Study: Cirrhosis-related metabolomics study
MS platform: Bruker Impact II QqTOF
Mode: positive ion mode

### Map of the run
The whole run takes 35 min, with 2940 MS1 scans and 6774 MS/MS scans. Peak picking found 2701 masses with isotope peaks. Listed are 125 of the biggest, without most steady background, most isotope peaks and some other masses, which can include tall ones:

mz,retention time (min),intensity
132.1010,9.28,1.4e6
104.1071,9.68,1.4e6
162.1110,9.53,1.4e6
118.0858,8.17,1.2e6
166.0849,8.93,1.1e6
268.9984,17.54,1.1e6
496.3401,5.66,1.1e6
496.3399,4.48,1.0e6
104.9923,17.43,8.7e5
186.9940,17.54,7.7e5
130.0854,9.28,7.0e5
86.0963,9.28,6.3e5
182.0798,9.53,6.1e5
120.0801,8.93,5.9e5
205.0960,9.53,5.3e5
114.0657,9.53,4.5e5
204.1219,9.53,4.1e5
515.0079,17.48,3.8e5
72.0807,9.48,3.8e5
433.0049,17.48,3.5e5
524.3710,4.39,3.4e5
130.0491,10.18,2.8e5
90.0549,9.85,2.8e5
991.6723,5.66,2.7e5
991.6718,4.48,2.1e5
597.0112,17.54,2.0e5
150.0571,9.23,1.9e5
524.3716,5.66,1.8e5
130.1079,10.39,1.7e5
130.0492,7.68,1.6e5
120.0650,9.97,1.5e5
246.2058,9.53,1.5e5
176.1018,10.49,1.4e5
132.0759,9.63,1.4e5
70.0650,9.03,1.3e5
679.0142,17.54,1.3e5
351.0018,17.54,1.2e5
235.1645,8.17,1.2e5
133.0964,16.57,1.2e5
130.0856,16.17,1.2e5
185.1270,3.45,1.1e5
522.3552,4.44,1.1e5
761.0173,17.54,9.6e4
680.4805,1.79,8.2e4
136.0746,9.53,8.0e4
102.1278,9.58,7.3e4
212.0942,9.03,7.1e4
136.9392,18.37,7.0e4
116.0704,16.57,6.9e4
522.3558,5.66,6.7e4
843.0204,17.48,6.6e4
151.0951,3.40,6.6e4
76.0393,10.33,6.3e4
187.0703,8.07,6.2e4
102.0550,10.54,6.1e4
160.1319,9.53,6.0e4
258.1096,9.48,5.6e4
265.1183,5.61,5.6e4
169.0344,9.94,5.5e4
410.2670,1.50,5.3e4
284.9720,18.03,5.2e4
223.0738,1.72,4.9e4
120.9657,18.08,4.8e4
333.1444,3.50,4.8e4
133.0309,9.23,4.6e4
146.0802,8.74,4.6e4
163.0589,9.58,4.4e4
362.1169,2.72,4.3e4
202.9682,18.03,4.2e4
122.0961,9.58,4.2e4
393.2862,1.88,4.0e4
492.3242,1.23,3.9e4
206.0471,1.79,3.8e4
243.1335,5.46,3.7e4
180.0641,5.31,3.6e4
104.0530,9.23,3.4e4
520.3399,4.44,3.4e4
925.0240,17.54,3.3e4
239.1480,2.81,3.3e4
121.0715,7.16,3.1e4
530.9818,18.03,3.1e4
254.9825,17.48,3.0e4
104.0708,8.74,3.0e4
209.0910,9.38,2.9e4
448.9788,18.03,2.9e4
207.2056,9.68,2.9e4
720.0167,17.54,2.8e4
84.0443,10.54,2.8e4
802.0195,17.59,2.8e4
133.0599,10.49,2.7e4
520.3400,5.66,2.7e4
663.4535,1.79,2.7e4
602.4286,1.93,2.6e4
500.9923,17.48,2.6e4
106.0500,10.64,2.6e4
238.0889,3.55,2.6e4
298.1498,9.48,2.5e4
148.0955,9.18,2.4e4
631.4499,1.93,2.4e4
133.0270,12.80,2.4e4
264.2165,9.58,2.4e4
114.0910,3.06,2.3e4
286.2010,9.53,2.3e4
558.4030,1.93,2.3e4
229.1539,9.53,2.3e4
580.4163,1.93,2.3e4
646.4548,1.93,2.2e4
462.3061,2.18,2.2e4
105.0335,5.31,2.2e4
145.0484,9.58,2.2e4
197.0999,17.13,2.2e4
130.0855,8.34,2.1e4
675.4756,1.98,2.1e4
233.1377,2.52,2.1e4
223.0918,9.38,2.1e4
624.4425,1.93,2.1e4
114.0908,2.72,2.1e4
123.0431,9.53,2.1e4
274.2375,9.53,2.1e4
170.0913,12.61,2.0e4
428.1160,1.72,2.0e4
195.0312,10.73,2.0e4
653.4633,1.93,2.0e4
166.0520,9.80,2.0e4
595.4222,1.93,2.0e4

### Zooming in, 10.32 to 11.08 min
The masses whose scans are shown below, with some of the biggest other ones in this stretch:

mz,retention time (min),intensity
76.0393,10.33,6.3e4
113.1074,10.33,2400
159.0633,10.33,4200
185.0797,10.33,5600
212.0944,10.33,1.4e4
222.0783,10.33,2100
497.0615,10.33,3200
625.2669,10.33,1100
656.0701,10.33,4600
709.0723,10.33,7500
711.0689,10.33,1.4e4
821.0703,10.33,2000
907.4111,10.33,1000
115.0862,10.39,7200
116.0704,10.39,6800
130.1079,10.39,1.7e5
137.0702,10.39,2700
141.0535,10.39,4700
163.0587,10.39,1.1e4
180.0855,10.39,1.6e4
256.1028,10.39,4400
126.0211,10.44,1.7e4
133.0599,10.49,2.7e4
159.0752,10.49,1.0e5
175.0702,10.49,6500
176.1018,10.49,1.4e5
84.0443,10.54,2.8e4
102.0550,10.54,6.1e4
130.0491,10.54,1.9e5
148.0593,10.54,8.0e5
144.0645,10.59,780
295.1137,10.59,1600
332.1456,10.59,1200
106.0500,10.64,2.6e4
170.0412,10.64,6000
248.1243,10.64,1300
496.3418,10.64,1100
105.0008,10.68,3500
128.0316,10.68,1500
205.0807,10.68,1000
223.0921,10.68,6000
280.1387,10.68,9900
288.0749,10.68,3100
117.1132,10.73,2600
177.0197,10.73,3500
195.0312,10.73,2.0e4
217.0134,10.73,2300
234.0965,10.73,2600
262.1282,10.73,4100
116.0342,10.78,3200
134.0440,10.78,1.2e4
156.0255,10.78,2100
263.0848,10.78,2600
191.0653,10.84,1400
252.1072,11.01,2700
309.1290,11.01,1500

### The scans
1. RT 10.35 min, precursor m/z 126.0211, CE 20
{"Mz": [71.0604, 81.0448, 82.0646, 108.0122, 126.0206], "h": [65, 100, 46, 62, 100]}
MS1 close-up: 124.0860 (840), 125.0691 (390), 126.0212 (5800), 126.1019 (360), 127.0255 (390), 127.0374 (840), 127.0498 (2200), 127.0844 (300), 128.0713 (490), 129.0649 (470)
Ion formula C2H8NO3S+; adduct and structure open. This scan alone may not settle the call. Some main peaks are unassigned, so the spectrum may be mixed.

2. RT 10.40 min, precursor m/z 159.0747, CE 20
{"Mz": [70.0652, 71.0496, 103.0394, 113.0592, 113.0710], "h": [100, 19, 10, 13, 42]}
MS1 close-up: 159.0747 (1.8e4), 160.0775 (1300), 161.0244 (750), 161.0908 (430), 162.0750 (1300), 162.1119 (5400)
Tentative composition C6H11N2O3+. This ion alone may not settle the call. Confidence 0.59.
Assigned peaks:
113.0710: C5H9N2O+ loss of CH2O2
103.0394: C4H7O3+ loss of C2H4N2
71.0496: C4H7O+ loss of C2H4N2O2
70.0652: C4H8N+ loss of C2H3NO3

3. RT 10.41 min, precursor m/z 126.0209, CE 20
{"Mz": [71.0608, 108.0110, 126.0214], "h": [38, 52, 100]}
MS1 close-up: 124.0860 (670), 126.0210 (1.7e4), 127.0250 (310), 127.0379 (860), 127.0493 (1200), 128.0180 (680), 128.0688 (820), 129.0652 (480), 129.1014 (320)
Tentative composition C2H8NO3S+. Confidence 0.68.
Ranked candidates for C2H7NO3S [M+H]+:
Taurine, NCCS(=O)(=O)O, p=29%
other, p=71%
Assigned peaks:
126.0214: precursor
108.0110: C2H6NO2S+ loss of H2O

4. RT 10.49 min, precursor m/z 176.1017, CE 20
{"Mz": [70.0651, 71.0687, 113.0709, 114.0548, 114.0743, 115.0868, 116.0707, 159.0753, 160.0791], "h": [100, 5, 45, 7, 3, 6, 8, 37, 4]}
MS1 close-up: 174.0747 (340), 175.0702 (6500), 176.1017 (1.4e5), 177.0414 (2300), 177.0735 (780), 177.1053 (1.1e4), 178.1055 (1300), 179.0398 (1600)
Citrulline, NC(=O)NCCCC(N)C(=O)O; C6H13N3O3, [M+H]+. No standard was run. Confidence 0.95. Likely class: Carboxylic acids and derivatives.
Ranked candidates for C6H13N3O3 [M+H]+:
Citrulline, NC(=O)NCCCC(N)C(=O)O, p=95%
other, p=5%
Assigned peaks:
159.0753: C6H11N2O3+ loss of NH3
116.0707: C5H10NO2+ from *CCCC(N)C(=O)O
115.0868: C5H11N2O+ loss of CH3NO2
114.0548: C5H8NO2+ loss of CH6N2O
113.0709: C5H9N2O+ loss of CH5NO2
70.0651: C4H8N+ loss of C2H6N2O3

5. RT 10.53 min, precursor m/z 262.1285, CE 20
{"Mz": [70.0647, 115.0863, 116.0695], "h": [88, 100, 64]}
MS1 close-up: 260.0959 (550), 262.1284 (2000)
Tentative composition C11H20NO6+. Confidence 0.82. Likely class: Carboxylic acids and derivatives. This scan alone may not settle the call.
Assigned peaks:
116.0695: C5H10NO2+ loss of C6H10O4
70.0647: C4H8N+ loss of C7H12O6

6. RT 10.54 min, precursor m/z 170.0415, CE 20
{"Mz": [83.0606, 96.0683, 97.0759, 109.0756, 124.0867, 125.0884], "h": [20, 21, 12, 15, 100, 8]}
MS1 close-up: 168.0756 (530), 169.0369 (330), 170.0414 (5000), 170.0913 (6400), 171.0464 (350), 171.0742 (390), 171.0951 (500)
Tentative composition C5H9NNaO4+. Some main peaks are unassigned, so the spectrum may be mixed. The spectrum may be mixed.

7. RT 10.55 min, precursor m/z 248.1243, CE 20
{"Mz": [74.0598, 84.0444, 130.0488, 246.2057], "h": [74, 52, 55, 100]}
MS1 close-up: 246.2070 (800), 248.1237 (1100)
Ion C9H18N3O5+, likely [M+H]+ of C9H17N3O5; structure open. Confidence 0.98. Likely class: Carboxylic acids and derivatives.
Ranked candidates for C9H17N3O5 [M+H]+:
H-thr-gln-oh, CC(O)C(N)C(=O)NC(CCC(N)=O)C(=O)O, p=42%
other, p=58%
Assigned peaks:
130.0488: C5H8NO3+ loss of C4H10N2O2
84.0444: C4H6NO+ loss of C5H12N2O4
74.0598: C3H8NO+ loss of C6H10N2O4

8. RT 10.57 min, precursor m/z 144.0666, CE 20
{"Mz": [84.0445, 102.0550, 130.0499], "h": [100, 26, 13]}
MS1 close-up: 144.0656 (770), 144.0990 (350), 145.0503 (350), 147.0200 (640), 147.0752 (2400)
Ion C6H10NO3+, likely [M+H]+ of C6H9NO3; structure open. This scan alone may not settle the call. Confidence 0.86.
Assigned peaks:
130.0499: C5H8NO3+ loss of CH2
102.0550: C4H8NO2+ loss of C2H2O
84.0445: C4H6NO+ loss of C2H4O2

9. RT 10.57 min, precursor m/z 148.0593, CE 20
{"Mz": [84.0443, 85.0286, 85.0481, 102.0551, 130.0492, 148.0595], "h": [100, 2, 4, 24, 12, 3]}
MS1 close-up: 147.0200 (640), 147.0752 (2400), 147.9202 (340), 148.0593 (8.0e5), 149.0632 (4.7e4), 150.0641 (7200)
glutamic acid, NC(CCC(=O)O)C(=O)O; C5H9NO4, [M+H]+. No standard was run. Confidence 0.94. Likely class: Carboxylic acids and derivatives.
Ranked candidates for C5H9NO4 [M+H]+:
glutamic acid, NC(CCC(=O)O)C(=O)O, p=94%
other, p=6%
Assigned peaks:
148.0595: precursor
130.0492: C5H8NO3+ loss of H2O
102.0551: C4H8NO2+ loss of CH2O2
84.0443: C4H6NO+ loss of CH2O2 + H2O

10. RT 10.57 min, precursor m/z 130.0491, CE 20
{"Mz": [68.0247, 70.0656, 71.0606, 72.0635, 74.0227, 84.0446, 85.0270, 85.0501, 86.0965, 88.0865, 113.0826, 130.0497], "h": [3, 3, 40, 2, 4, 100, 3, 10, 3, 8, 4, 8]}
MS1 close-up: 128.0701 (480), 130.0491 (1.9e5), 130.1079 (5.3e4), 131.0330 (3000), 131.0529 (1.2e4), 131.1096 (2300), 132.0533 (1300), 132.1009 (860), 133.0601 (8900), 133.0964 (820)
Elutes with scan 9, and together they fit one molecule, C5H9NO4, as [M+H]+ there and [M+H-H2O]+ here. The ion is then C5H8NO3+.
Assigned peaks:
130.0497: precursor
84.0446: C4H6NO+ loss of CH2O2
74.0227: C2H4NO2+ loss of C3H4O

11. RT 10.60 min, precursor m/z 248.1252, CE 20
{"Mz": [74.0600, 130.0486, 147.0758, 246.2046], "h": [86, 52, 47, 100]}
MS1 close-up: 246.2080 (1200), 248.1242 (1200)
Tentative composition C9H18N3O5+. Confidence 0.77.
Assigned peaks:
147.0758: C5H11N2O3+ loss of C4H7NO2
130.0486: C5H8NO3+ loss of C4H10N2O2
74.0600: C3H8NO+ loss of C6H10N2O4

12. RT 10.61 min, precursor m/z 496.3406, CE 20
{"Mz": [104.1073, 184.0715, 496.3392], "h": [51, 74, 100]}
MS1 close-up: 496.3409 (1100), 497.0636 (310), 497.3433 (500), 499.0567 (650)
Ion formula C24H51NO7P+; adduct and structure open. Confidence 1.00. Likely class: Glycerophospholipids.
Assigned peaks:
496.3392: precursor
184.0715: C5H15NO4P+
104.1073: C5H14NO+

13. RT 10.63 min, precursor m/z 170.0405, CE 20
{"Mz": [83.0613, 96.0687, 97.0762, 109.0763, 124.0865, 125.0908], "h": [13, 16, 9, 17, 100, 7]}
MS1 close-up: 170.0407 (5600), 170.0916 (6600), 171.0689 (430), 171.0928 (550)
Tentative composition C5H9NNaO4+. Some main peaks are unassigned, so the spectrum may be mixed. The spectrum may be mixed.

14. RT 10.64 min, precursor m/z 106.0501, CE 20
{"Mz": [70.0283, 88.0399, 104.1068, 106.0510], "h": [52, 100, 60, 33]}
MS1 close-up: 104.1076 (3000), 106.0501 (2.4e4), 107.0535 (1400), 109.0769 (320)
Ion formula C3H8NO3+; adduct and structure open. Confidence 1.00.
Ranked candidates for C3H7NO3 [M+H]+:
SERINE, NC(CO)C(=O)O, p=11%
3,3-dihydroxypropanamide, NC(=O)CC(O)O, p=3%
amino(oxiran-2-yl)methanediol, NC(O)(O)C1CO1, p=3%
other, p=83%
Assigned peaks:
106.0510: precursor
88.0399: C3H6NO2+ loss of H2O
70.0283: C3H4NO+ loss of 2 H2O

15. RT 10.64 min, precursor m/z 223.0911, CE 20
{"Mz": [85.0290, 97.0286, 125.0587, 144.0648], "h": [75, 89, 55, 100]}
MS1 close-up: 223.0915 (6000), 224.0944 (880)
Tentatively NC(=O)NC1OC(CO)C(O)C(O)C1O (C7H14N2O6, [M+H]+). Confidence 0.60. Likely class: Organooxygen compounds. This scan alone may not settle the call.
Ranked candidates for C7H14N2O6 [M+H]+:
NC(=O)NC1OC(CO)C(O)C(O)C1O, p=60%
other, p=40%
Assigned peaks:
144.0648: C6H10NO3+ loss of CH5NO3
97.0286: C5H5O2+
85.0290: C4H5O2+ loss of C3H10N2O4

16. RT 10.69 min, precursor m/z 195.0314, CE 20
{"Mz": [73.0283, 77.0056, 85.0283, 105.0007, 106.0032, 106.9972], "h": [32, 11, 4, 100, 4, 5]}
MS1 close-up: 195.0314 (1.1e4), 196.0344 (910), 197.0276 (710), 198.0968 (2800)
Ion C6H11O5S+, likely [M+H]+ of C6H10O5S; structure open. Confidence 0.97.
Ranked candidates for C6H10O5S [M+H]+:
3-(2-carboxyethylsulfinyl)propanoic acid, O=C(O)CCS(=O)CCC(=O)O, p=41%
other, p=59%
Assigned peaks:
106.9972: C2H3O5+ loss of C4H8S
105.0007: C3H5O2S+ loss of C3H6O3
85.0283: C4H5O2+ loss of C2H6O3S
77.0056: C2H5OS+ loss of C4H6O4
73.0283: C3H5O2+ loss of C3H6O3S

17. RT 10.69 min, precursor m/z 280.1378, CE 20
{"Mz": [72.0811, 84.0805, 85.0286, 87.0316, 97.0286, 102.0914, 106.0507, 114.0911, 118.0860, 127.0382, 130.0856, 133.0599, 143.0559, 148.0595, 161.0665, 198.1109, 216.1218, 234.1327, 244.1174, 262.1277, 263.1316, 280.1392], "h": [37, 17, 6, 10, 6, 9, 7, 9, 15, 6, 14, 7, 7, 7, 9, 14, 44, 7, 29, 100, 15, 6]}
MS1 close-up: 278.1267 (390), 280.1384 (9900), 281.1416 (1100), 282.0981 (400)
Ion C11H22NO7+, likely [M+H]+ of C11H21NO7; structure open. Confidence 0.98. Likely class: Carboxylic acids and derivatives.
Ranked candidates for C11H21NO7 [M+H]+:
N-(1-Deoxy-1-fructosyl)valine, CC(C)C(NCC1(O)OC(CO)C(O)C1O)C(=O)O, p=15%
CC(C)C(NCC(=O)C(O)C(O)C(O)CO)C(=O)O, p=8%
N-(1-deoxy-fructopyranos-1-yl)-valine betaine, CC(C)C(NCC1(O)OCC(O)C(O)C1O)C(=O)O, p=7%
other, p=70%
Assigned peaks:
280.1392: precursor
262.1277: C11H20NO6+ loss of H2O
244.1174: C11H18NO5+ loss of 2 H2O
234.1327: C10H20NO5+ loss of CH2O2
216.1218: C10H18NO4+ loss of CH2O2 + H2O
198.1109: C10H16NO3+
148.0595: C5H10NO4+ loss of C6H12O3
130.0856: C6H12NO2+ loss of C5H10O5
127.0382: C6H7O3+
118.0860: C5H12NO2+ loss of C6H10O5
114.0911: C6H12NO+ loss of C5H10O6
106.0507: C3H8NO3+ loss of C8H14O4
102.0914: C5H12NO+ loss of C6H10O6
97.0286: C5H5O2+
85.0286: C4H5O2+ loss of C7H17NO5
84.0805: C5H10N+ loss of C6H12O7
72.0811: C4H10N+

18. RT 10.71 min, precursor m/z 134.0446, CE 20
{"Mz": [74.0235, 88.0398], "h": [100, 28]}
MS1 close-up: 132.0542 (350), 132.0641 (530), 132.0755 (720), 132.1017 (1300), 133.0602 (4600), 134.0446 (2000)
Aspartic acid, NC(CC(=O)O)C(=O)O; C4H7NO4, [M+H]+. No standard was run. Confidence 0.93. Likely class: Carboxylic acids and derivatives.
Ranked candidates for C4H7NO4 [M+H]+:
Aspartic acid, NC(CC(=O)O)C(=O)O, p=93%
other, p=7%
Assigned peaks:
88.0398: C3H6NO2+ loss of CH2O2
74.0235: C2H4NO2+ loss of C2H4O2

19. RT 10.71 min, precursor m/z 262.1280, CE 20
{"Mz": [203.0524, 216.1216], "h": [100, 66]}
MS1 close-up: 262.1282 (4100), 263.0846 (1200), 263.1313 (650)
Elutes with scan 17, whose fragments include this mass, so it may be a piece formed before the scan. Going by this scan only: Tentative composition C11H20NO6+. Confidence 0.82. Likely class: Carboxylic acids and derivatives. This scan alone may not settle the call.
Assigned peaks:
216.1216: C10H18NO4+ loss of CH2O2
203.0524: C8H11O6+ loss of C3H9N

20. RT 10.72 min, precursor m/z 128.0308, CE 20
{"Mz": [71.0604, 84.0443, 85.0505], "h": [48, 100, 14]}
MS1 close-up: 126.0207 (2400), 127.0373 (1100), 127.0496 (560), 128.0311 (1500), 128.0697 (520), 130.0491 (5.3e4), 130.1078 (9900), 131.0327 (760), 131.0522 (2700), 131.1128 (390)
Tentative composition C3H7NNaO3+. This ion alone may not settle the call.

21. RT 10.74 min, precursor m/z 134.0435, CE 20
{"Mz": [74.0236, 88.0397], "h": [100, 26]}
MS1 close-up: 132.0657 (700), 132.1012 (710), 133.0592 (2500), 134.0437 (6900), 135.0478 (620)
Aspartic acid, NC(CC(=O)O)C(=O)O; C4H7NO4, [M+H]+. No standard was run. Confidence 0.93. Likely class: Carboxylic acids and derivatives.
Ranked candidates for C4H7NO4 [M+H]+:
Aspartic acid, NC(CC(=O)O)C(=O)O, p=93%
other, p=7%
Assigned peaks:
88.0397: C3H6NO2+ loss of CH2O2
74.0236: C2H4NO2+ loss of C2H4O2

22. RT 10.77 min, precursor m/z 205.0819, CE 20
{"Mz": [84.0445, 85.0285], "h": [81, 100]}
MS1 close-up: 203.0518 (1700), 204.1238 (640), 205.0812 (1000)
Ion C7H13N2O5+, likely [M+H]+ of C7H12N2O5; structure open. Confidence 0.93. Likely class: Carboxylic acids and derivatives. This scan alone may not settle the call.
Assigned peaks:
85.0285: C4H5O2+ loss of C3H8N2O3
84.0445: C4H6NO+ loss of C3H7NO4

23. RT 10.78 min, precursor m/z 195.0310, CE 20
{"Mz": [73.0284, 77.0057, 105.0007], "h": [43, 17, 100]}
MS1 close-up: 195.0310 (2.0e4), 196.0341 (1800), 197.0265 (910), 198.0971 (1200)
Ion C6H11O5S+, likely [M+H]+ of C6H10O5S; structure open. Confidence 0.97.
Ranked candidates for C6H10O5S [M+H]+:
3-(2-carboxyethylsulfinyl)propanoic acid, O=C(O)CCS(=O)CCC(=O)O, p=41%
other, p=59%
Assigned peaks:
105.0007: C3H5O2S+ loss of C3H6O3
77.0057: C2H5OS+ loss of C4H6O4
73.0284: C3H5O2+ loss of C3H6O3S

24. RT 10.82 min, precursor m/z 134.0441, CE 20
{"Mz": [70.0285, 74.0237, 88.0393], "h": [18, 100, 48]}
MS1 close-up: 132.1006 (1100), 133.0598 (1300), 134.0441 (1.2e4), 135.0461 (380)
Aspartic acid, NC(CC(=O)O)C(=O)O; C4H7NO4, [M+H]+. No standard was run. Confidence 0.93. Likely class: Carboxylic acids and derivatives.
Ranked candidates for C4H7NO4 [M+H]+:
Aspartic acid, NC(CC(=O)O)C(=O)O, p=93%
other, p=7%
Assigned peaks:
88.0393: C3H6NO2+ loss of CH2O2
74.0237: C2H4NO2+ loss of C2H4O2
70.0285: C3H4NO+ loss of CH2O2 + H2O

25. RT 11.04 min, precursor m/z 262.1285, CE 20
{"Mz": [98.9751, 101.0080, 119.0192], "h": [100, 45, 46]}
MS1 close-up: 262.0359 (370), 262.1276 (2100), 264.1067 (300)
This mass peaks at the same time as that of scan 17, which has this ion among its fragments, so it may be a piece broken off in the ion source. From this scan alone: Tentative composition C11H20NO6+. This ion alone may not settle the call. Some main peaks are unassigned, so the spectrum may be mixed.

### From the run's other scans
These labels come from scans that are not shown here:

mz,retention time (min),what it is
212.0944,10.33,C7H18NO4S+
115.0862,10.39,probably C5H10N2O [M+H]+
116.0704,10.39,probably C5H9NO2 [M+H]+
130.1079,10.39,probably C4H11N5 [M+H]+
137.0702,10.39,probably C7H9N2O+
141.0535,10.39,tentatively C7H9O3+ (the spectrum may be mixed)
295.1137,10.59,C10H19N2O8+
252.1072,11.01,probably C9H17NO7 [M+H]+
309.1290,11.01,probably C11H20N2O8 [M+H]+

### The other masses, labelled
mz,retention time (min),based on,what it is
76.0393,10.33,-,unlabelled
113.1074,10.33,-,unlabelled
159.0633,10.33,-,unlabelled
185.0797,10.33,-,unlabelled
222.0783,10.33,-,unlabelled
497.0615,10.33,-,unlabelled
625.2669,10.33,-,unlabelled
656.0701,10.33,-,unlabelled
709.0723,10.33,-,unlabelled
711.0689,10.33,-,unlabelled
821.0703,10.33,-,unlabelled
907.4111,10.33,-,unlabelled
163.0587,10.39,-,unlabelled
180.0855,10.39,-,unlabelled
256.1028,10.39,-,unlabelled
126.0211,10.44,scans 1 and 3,probably C2H8NO3S+ (the spectrum may be mixed)
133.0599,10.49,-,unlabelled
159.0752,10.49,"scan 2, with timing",probably [M+H-NH3]+ of the molecule that gives 176.1018 (Citrulline)
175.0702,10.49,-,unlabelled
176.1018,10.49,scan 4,"Citrulline, C6H13N3O3 [M+H]+"
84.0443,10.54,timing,probably an in-source fragment of the molecule that gives 148.0593 (glutamic acid)
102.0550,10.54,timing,probably an in-source fragment of the molecule that gives 148.0593 (glutamic acid)
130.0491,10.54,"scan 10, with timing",probably [M+H-H2O]+ of the molecule that gives 148.0593 (glutamic acid)
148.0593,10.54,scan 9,"glutamic acid, C5H9NO4 [M+H]+"
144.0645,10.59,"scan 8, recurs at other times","probably C6H9NO3 [M+H]+ (perhaps background, or a peak's tail)"
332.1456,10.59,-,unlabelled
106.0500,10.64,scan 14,C3H8NO3+
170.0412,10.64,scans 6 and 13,tentatively C5H9NNaO4+ (the spectrum may be mixed)
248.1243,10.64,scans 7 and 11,probably C9H17N3O5 [M+H]+
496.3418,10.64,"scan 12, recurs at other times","C24H51NO7P+ (perhaps background, or a peak's tail)"
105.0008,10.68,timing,probably an in-source fragment of the molecule that gives 195.0312 (C6H10O5S)
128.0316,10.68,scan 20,tentatively C3H7NNaO3+
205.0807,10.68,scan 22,probably C7H12N2O5 [M+H]+
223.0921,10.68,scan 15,"tentatively NC(=O)NC1OC(CO)C(O)C(O)C1O, C7H14N2O6 [M+H]+"
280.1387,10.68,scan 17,probably C11H21NO7 [M+H]+
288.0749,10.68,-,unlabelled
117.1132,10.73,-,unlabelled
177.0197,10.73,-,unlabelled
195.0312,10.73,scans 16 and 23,probably C6H10O5S [M+H]+
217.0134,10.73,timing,probably [M+Na]+ of the molecule that gives 195.0312 (C6H10O5S)
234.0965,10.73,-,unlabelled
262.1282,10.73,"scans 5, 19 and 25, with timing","C11H20NO6+, probably an in-source fragment of the molecule that gives 280.1387 (C11H21NO7)"
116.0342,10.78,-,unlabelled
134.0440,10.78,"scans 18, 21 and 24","Aspartic acid, C4H7NO4 [M+H]+"
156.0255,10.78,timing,probably [M+Na]+ of the molecule that gives 134.0440 (Aspartic acid)
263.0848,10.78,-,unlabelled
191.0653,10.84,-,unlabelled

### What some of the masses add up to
- At 10.49 min, 2 masses probably come from one molecule, Citrulline (C6H13N3O3): 176.1018 [M+H]+ and 159.0752 [M+H-NH3]+.
- At 10.54 min, 4 masses probably come from one molecule, glutamic acid (C5H9NO4): 148.0593 [M+H]+, 130.0491 [M+H-H2O]+, 84.0443 fragment and 102.0550 fragment.
- At 10.68 min, 2 masses probably come from one molecule, C11H21NO7: 280.1387 [M+H]+ and 262.1282 fragment.
- At 10.73 min, 3 masses probably come from one molecule, C6H10O5S: 195.0312 [M+H]+, 217.0134 [M+Na]+ and 105.0008 fragment.
- At 10.78 min, 2 masses probably come from one molecule, Aspartic acid (C4H7NO4): 134.0440 [M+H]+ and 156.0255 [M+Na]+.